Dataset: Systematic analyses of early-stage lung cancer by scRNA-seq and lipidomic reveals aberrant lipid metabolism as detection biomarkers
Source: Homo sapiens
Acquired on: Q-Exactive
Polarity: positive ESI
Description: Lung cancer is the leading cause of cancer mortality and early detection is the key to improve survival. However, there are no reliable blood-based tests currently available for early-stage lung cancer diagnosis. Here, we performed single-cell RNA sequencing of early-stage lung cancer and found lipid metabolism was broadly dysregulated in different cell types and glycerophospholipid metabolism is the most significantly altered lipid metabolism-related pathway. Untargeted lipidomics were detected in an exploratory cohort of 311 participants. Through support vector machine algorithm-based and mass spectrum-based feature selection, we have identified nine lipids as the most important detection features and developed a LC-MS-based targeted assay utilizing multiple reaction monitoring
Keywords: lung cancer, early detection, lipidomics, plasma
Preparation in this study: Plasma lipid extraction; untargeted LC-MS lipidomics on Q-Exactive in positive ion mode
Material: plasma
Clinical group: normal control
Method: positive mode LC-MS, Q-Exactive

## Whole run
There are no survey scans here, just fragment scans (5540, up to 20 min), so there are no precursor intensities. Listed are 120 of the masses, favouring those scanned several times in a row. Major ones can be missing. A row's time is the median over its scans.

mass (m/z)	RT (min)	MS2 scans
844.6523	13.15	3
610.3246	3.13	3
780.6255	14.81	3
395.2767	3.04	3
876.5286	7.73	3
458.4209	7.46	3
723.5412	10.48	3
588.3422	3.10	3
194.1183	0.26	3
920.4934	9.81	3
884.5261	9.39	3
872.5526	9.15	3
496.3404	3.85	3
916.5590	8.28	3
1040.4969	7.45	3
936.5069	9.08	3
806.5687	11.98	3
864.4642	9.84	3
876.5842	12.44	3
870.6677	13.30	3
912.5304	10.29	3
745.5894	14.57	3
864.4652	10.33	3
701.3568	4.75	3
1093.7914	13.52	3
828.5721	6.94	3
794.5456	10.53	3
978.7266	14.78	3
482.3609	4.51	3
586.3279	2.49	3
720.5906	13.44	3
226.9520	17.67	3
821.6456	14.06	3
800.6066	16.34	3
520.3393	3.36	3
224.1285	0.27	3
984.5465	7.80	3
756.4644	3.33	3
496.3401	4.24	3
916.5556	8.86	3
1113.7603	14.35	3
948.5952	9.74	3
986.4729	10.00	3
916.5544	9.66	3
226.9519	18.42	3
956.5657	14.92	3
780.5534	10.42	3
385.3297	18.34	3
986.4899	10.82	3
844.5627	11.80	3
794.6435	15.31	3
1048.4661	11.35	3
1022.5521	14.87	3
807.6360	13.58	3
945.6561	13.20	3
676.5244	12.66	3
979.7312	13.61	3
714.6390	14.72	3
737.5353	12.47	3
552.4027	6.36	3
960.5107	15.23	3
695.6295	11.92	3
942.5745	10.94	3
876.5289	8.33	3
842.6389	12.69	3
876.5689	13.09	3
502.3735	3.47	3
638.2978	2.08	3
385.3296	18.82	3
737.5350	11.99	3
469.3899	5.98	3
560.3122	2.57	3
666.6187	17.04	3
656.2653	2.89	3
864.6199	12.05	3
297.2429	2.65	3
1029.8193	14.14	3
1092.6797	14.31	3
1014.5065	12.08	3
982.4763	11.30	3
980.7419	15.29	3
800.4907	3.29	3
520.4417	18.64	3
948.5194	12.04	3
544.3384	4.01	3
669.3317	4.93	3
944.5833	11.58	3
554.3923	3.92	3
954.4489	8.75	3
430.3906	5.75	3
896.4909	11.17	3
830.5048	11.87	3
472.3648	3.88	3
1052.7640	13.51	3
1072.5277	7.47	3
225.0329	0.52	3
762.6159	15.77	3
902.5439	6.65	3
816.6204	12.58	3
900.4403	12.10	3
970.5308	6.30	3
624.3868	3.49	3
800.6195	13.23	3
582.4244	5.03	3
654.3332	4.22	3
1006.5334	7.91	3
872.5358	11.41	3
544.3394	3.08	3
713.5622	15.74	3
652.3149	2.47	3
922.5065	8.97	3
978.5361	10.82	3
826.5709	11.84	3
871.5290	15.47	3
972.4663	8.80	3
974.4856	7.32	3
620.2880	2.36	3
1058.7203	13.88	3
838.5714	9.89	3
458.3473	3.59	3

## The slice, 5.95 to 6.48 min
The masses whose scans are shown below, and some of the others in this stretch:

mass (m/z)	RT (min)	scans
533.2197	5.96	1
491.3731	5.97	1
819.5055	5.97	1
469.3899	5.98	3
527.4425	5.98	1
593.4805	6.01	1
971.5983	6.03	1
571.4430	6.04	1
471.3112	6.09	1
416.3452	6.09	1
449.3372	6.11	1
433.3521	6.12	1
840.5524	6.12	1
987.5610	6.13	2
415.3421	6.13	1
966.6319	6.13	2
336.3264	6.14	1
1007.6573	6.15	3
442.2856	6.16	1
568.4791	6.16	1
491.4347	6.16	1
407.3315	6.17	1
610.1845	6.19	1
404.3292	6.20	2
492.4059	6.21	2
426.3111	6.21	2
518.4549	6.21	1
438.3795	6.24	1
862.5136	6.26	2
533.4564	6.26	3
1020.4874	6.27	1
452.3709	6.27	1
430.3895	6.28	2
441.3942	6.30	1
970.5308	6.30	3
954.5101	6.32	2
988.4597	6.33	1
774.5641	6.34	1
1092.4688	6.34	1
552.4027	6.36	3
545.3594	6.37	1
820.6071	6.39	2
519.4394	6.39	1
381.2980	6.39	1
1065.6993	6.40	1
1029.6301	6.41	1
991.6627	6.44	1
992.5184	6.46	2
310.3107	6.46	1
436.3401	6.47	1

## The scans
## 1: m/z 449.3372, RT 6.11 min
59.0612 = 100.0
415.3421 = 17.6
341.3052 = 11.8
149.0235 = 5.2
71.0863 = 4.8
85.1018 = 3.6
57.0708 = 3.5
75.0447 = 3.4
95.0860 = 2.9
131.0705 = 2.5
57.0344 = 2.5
Tentative formulas, best first: C26H45N2O4+ 0.67. If right, neutral C26H44N2O4, [M+H]+. If C26H45N2O4+: fragments: 341.3052 C21H41O3+, 149.0235 C8H5O3+, 71.0863 C5H11+, 59.0612 C2H7N2+.

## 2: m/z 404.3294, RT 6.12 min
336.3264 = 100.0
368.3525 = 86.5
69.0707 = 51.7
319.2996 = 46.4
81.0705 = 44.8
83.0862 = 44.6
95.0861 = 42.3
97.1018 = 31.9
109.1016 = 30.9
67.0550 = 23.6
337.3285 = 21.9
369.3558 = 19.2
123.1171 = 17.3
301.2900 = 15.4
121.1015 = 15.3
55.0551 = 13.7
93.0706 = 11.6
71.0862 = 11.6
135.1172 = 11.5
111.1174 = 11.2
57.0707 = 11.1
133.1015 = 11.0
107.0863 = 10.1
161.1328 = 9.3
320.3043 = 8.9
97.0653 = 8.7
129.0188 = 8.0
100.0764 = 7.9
Ion formula probably C23H47ClNO2+.
Peak formulas, by exact mass:
  368.3525: C23H46NO2+
  336.3264: C22H42NO+
  161.1328: C12H17+
  135.1172: C10H15+
  133.1015: C10H13+
  123.1171: C9H15+
  121.1015: C9H13+
  111.1174: C8H15+
  109.1016: C8H13+
  107.0863: C8H11+
  100.0764: C5H10NO+
  97.1018: C7H13+
  97.0653: C6H9O+
  95.0861: C7H11+
  93.0706: C7H9+
  83.0862: C6H11+
  81.0705: C6H9+
  71.0862: C5H11+
  69.0707: C5H9+
  67.0550: C5H7+
  57.0707: C4H9+
  55.0551: C4H7+

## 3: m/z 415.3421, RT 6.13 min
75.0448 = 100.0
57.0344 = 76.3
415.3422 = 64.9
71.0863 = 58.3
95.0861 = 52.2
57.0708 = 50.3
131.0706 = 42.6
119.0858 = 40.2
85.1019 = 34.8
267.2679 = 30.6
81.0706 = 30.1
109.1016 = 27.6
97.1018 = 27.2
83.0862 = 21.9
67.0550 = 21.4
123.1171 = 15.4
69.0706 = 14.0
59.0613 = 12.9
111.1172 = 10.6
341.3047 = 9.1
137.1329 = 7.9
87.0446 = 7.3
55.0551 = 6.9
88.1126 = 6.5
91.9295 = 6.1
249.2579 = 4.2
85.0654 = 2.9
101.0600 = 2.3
C24H47O5+; most likely C24H46O5 as [M+H]+. No structure assigned.
Peak formulas, by exact mass:
  415.3422: C24H47O5+ (precursor)
  341.3047: C21H41O3+
  267.2679: C18H35O+
  249.2579: C18H33+
  137.1329: C10H17+
  131.0706: C6H11O3+
  123.1171: C9H15+
  119.0858: C9H11+
  111.1172: C8H15+
  109.1016: C8H13+
  97.1018: C7H13+
  95.0861: C7H11+
  87.0446: C4H7O2+
  85.1019: C6H13+
  83.0862: C6H11+
  81.0706: C6H9+
  75.0448: C3H7O2+
  71.0863: C5H11+
  69.0706: C5H9+
  67.0550: C5H7+
  57.0708: C4H9+
  57.0344: C3H5O+
  55.0551: C4H7+
Chance of each structure for C24H48O6 [M+H-H2O]+:
  3-(2,3-Dihydroxypropoxy)-2-hydroxypropyl stearate, CCCCCCCCCCCCCCCCCC(=O)OCC(O)COCC(O)CO, p=11%
  [2-(2,3-dihydroxypropoxy)-3-hydroxypropyl] octadecanoate, CCCCCCCCCCCCCCCCCC(=O)OCC(CO)OCC(O)CO, p=3%
  not listed, p=86%

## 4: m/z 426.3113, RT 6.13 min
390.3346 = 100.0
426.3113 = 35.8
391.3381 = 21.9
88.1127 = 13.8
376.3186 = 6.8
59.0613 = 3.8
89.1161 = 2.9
Mass differences fit HCl to 390.3346. By mass alone: 88.1127 C5H14N+.

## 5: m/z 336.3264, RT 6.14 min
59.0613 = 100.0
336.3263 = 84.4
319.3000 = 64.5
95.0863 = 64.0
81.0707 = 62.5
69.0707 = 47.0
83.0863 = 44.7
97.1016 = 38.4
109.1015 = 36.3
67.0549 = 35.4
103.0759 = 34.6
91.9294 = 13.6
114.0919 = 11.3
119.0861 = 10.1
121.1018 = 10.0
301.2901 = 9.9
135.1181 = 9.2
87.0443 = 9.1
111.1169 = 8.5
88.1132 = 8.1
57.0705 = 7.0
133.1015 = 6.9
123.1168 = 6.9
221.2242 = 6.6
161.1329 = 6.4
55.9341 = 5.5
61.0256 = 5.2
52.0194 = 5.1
Composition C22H42NO+; not identified further. A better scan would help confirm this.
Peak formulas, by exact mass:
  336.3263: C22H42NO+ (precursor)
  319.3000: C22H39O+
  301.2901: C22H37+
  161.1329: C12H17+
  135.1181: C10H15+
  133.1015: C10H13+
  123.1168: C9H15+
  121.1018: C9H13+
  119.0861: C9H11+
  114.0919: C6H12NO+
  111.1169: C8H15+
  109.1015: C8H13+
  97.1016: C7H13+
  95.0863: C7H11+
  88.1132: C5H14N+
  83.0863: C6H11+
  81.0707: C6H9+
  69.0707: C5H9+
  67.0549: C5H7+
  57.0705: C4H9+
  52.0194: C3H2N+

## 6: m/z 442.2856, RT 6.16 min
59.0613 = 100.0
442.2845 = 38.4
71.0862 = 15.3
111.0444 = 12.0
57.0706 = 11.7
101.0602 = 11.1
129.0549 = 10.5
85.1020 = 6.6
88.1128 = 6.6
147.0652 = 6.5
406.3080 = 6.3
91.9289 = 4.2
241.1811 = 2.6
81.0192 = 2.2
By mass alone: 88.1128 C5H14N+, 85.1020 C6H13+, 71.0862 C5H11+, 59.0613 C2H7N2+, 57.0706 C4H9+.

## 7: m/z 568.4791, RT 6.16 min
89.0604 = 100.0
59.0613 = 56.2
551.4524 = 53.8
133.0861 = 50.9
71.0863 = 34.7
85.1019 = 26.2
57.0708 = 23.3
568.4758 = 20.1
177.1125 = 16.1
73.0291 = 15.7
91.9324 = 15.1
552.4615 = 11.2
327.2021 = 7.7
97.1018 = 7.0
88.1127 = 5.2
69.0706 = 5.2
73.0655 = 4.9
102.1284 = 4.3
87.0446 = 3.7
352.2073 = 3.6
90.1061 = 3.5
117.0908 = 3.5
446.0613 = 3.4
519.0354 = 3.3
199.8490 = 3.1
Tentatively CCCCCCCCCCCCCCCCOCCOCCOCCOCCOCCOCCOCCO or a related isomer (C30H62O8, [M+NH4]+).
Peak formulas, by exact mass:
  568.4758: C30H66NO8+ (precursor)
  551.4524: C30H63O8+
  327.2021: C14H31O8+
  97.1018: C7H13+
  85.1019: C6H13+
  73.0655: C4H9O+
  73.0291: C3H5O2+
  71.0863: C5H11+
  69.0706: C5H9+
  57.0708: C4H9+

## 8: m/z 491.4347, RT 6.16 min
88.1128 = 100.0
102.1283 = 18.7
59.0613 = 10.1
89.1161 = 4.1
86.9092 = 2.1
Tentative formulas, best first: C34H55N2+ 0.62. If C34H55N2+: assigned product ions: 102.1283 C6H16N+, 88.1128 C5H14N+, 59.0613 C2H7N2+.

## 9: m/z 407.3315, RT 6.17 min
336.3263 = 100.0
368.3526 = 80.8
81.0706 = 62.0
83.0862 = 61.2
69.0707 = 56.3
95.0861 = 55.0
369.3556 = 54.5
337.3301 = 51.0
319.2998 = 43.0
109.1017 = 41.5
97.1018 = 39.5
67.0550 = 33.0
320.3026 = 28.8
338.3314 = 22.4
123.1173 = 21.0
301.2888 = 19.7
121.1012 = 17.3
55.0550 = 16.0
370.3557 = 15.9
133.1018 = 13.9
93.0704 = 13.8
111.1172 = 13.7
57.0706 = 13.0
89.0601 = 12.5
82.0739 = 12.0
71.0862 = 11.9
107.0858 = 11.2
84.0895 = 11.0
By mass alone: 133.1018 C10H13+, 123.1173 C9H15+, 111.1172 C8H15+, 109.1017 C8H13+, 107.0858 C8H11+, 97.1018 C7H13+, 95.0861 C7H11+, 93.0704 C7H9+, 89.0601 C4H9O2+, 83.0862 C6H11+, 81.0706 C6H9+, 71.0862 C5H11+, 69.0707 C5H9+, 67.0550 C5H7+, 57.0706 C4H9+, 55.0550 C4H7+.

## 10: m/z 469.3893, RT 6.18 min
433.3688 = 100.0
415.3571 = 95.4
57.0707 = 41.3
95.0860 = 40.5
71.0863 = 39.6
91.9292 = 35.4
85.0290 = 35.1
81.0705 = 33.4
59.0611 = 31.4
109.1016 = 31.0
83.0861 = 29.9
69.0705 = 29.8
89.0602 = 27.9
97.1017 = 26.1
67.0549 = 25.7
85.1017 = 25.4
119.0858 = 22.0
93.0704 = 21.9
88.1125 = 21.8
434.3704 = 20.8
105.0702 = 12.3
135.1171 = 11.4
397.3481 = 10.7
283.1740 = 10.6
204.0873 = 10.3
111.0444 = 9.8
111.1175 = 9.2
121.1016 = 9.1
Ion formula probably C28H53O5+. A better scan would help confirm this.
Peak formulas, by exact mass:
  433.3688: C28H49O3+
  415.3571: C28H47O2+
  397.3481: C28H45O+
  135.1171: C10H15+
  121.1016: C9H13+
  119.0858: C9H11+
  111.1175: C8H15+
  111.0444: C6H7O2+
  109.1016: C8H13+
  105.0702: C8H9+
  97.1017: C7H13+
  95.0860: C7H11+
  93.0704: C7H9+
  85.1017: C6H13+
  85.0290: C4H5O2+
  83.0861: C6H11+
  81.0705: C6H9+
  71.0863: C5H11+
  69.0705: C5H9+
  67.0549: C5H7+
  57.0707: C4H9+

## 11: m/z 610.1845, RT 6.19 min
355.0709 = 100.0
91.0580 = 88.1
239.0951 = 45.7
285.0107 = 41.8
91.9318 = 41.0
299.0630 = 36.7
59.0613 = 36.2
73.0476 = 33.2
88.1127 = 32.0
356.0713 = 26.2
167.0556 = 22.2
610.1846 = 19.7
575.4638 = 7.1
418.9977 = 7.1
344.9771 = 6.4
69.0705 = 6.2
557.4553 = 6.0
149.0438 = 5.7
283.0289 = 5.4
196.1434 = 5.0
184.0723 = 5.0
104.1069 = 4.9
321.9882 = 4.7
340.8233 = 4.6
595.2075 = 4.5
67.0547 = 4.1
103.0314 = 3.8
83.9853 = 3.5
Likely siloxane background ion.

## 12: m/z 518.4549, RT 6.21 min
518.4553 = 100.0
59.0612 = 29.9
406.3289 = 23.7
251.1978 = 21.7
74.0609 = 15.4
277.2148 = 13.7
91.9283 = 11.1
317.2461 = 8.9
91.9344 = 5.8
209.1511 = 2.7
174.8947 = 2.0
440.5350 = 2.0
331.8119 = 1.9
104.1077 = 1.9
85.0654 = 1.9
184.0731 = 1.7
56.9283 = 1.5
By mass alone: 104.1077 C5H14NO+, 74.0609 C3H8NO+, 59.0612 C2H7N2+.

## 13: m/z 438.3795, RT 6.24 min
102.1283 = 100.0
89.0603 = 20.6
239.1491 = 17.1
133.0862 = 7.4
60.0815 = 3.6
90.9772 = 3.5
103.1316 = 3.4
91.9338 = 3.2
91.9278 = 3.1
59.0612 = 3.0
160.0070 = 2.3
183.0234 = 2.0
Ion formula probably C23H52NO6+. Class: Organooxygen compounds.
Peak formulas, by exact mass:
  239.1491: C10H23O6+

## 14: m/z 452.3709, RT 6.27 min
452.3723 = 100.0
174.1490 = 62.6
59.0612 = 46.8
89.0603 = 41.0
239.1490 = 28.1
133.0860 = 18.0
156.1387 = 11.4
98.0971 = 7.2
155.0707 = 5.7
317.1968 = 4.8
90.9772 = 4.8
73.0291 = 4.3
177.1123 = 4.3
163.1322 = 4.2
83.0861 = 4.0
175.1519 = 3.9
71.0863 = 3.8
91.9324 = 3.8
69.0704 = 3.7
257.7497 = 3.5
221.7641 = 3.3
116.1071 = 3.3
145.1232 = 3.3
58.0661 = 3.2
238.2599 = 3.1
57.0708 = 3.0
C25H51NNaO4+; most likely C25H51NO4 as [M+Na]+. No structure assigned. Another ion of the same compound would help confirm this.
Peak formulas, by exact mass:
  452.3723: C25H51NNaO4+ (precursor)
  174.1490: C9H20NO2+
  156.1387: C9H18NO+
  155.0707: C8H11O3+
  145.1232: C8H17O2+
  116.1071: C6H14NO+
  98.0971: C6H12N+
  83.0861: C6H11+
  73.0291: C3H5O2+
  71.0863: C5H11+
  69.0704: C5H9+
  58.0661: C3H8N+
  57.0708: C4H9+

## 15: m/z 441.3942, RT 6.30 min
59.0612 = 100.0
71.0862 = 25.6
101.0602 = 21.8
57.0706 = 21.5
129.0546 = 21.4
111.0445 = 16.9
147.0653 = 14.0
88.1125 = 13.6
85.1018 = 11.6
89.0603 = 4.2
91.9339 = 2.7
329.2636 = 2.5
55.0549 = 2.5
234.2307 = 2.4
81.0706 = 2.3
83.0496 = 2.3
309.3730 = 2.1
C27H53O4+; most likely C27H52O4 as [M+H]+. No structure assigned.
Peak formulas, by exact mass:
  147.0653: C6H11O4+
  129.0546: C6H9O3+
  111.0445: C6H7O2+
  101.0602: C5H9O2+
  85.1018: C6H13+
  71.0862: C5H11+
  57.0706: C4H9+
Chance of each structure for C27H52O4 [M+H]+:
  CCCCCCCCCCCCCOC(=O)CCCCC(=O)OCCCCCCCC (in silico), p=14%
  not listed, p=86%

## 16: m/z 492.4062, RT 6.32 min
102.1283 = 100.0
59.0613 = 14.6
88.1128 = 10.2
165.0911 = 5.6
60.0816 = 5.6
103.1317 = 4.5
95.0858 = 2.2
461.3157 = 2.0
Ion formula probably C30H54NO4+.
Peak formulas, by exact mass:
  165.0911: C10H13O2+
  102.1283: C6H16N+
  88.1128: C5H14N+
  60.0816: C3H10N+

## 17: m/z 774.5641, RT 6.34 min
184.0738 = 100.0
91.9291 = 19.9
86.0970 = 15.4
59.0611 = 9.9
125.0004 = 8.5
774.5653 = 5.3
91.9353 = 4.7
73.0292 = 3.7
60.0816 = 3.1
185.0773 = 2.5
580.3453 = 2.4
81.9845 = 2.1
Likely the lipid PC 34:2;O (C42H80NO9P, [M+H]+).
Peak formulas, by exact mass:
  774.5653: C42H81NO9P+ (precursor)
  125.0004: C2H6O4P+
  86.0970: C5H12N+

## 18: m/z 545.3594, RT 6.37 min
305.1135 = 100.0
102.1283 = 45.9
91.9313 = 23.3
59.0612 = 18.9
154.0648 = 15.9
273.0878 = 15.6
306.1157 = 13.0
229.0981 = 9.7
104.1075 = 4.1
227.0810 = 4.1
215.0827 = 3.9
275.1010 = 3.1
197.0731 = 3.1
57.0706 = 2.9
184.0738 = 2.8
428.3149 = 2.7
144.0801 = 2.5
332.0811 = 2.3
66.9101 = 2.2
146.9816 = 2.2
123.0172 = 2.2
By mass alone: 102.1283 C6H16N+, 59.0612 C2H7N2+.

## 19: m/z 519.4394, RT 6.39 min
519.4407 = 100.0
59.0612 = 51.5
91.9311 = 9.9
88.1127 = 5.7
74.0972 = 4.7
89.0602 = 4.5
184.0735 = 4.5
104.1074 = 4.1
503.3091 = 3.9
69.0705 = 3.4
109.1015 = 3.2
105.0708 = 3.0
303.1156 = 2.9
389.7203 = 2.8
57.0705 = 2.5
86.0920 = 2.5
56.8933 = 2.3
Composition C31H60NaO4+; not identified further. Another ion of the same compound would help confirm this.

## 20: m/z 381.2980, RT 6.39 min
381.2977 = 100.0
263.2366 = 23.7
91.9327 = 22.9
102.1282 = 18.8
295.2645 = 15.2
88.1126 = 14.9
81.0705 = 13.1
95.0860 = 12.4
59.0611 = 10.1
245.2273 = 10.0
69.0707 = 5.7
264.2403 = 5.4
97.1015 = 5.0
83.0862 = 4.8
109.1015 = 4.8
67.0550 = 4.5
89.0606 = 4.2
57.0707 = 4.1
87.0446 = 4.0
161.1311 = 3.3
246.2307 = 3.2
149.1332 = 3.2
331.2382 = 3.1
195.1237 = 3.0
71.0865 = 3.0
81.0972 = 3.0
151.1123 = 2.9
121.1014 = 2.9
C21H42NaO4+; most likely C21H42O4 as [M+Na]+. No structure assigned. A better scan would help confirm this.
Peak formulas, by exact mass:
  381.2977: C21H42NaO4+ (precursor)
  245.2273: C18H29+
  151.1123: C10H15O+
  149.1332: C11H17+
  121.1014: C9H13+
  109.1015: C8H13+
  97.1015: C7H13+
  95.0860: C7H11+
  87.0446: C4H7O2+
  83.0862: C6H11+
  81.0705: C6H9+
  71.0865: C5H11+
  69.0707: C5H9+
  67.0550: C5H7+
  57.0707: C4H9+

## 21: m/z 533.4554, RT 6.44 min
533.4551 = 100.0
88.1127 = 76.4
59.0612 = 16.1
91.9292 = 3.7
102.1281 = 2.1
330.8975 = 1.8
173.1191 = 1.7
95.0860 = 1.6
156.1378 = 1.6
Composition C32H62NaO4+; not identified further. Another ion of the same compound would help confirm this.

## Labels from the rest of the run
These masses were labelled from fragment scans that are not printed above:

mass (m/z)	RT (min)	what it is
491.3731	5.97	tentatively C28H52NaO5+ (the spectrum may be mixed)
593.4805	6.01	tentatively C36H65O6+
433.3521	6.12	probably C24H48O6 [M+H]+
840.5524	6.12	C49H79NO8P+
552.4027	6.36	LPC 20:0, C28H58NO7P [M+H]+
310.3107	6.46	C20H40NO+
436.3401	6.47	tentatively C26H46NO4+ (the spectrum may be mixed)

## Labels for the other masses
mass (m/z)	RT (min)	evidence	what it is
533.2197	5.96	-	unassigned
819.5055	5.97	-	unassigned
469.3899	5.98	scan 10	tentatively C28H53O5+
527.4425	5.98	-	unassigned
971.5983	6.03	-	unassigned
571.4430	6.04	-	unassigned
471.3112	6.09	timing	probably [M+K]+ of the molecule that gives 433.3521 (C24H48O6)
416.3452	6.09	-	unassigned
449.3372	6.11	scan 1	unassigned
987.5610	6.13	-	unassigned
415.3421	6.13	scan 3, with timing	probably [M+H-H2O]+ of the molecule that gives 433.3521 (C24H48O6)
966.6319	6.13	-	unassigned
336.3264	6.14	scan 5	probably C22H42NO+
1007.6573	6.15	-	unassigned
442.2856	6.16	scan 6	unassigned
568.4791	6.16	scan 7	tentatively CCCCCCCCCCCCCCCCOCCOCCOCCOCCOCCOCCOCCO or an isomer, C30H62O8 [M+NH4]+, usually a lab contaminant
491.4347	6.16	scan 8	unassigned
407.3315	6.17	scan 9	unassigned
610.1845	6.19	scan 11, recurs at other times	probably a siloxane background ion (perhaps background, or a peak's tail)
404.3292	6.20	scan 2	tentatively C23H47ClNO2+
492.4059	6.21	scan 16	tentatively C30H54NO4+
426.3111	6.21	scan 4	unassigned
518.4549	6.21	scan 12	unassigned
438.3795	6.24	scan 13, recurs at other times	tentatively C23H52NO6+ (perhaps background, or a peak's tail)
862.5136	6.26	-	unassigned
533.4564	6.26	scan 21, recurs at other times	probably C32H62NaO4+ (perhaps background, or a peak's tail)
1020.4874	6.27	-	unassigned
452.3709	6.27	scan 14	probably C25H51NO4 [M+Na]+
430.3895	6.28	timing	probably [M+H]+ of the molecule that gives 452.3709 (C25H51NO4)
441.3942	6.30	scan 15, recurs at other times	probably C27H52O4 [M+H]+ (perhaps background, or a peak's tail)
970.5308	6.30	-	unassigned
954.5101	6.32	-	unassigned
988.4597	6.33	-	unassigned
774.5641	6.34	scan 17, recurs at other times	likely PC 34:2;O, C42H80NO9P [M+H]+ (perhaps background, or a peak's tail)
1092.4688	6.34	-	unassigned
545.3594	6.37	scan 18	unassigned
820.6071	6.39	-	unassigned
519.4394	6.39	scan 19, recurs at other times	probably C31H60NaO4+ (perhaps background, or a peak's tail)
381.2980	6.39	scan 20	probably C21H42O4 [M+Na]+
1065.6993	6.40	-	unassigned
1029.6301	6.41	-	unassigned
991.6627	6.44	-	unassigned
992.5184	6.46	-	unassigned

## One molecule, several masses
- At 6.12 min, 3 masses probably come from one molecule, C24H48O6: 433.3521 [M+H]+, 471.3112 [M+K]+ and 415.3421 [M+H-H2O]+.
- At 6.27 min, 2 masses probably come from one molecule, C25H51NO4: 452.3709 [M+Na]+ and 430.3895 [M+H]+.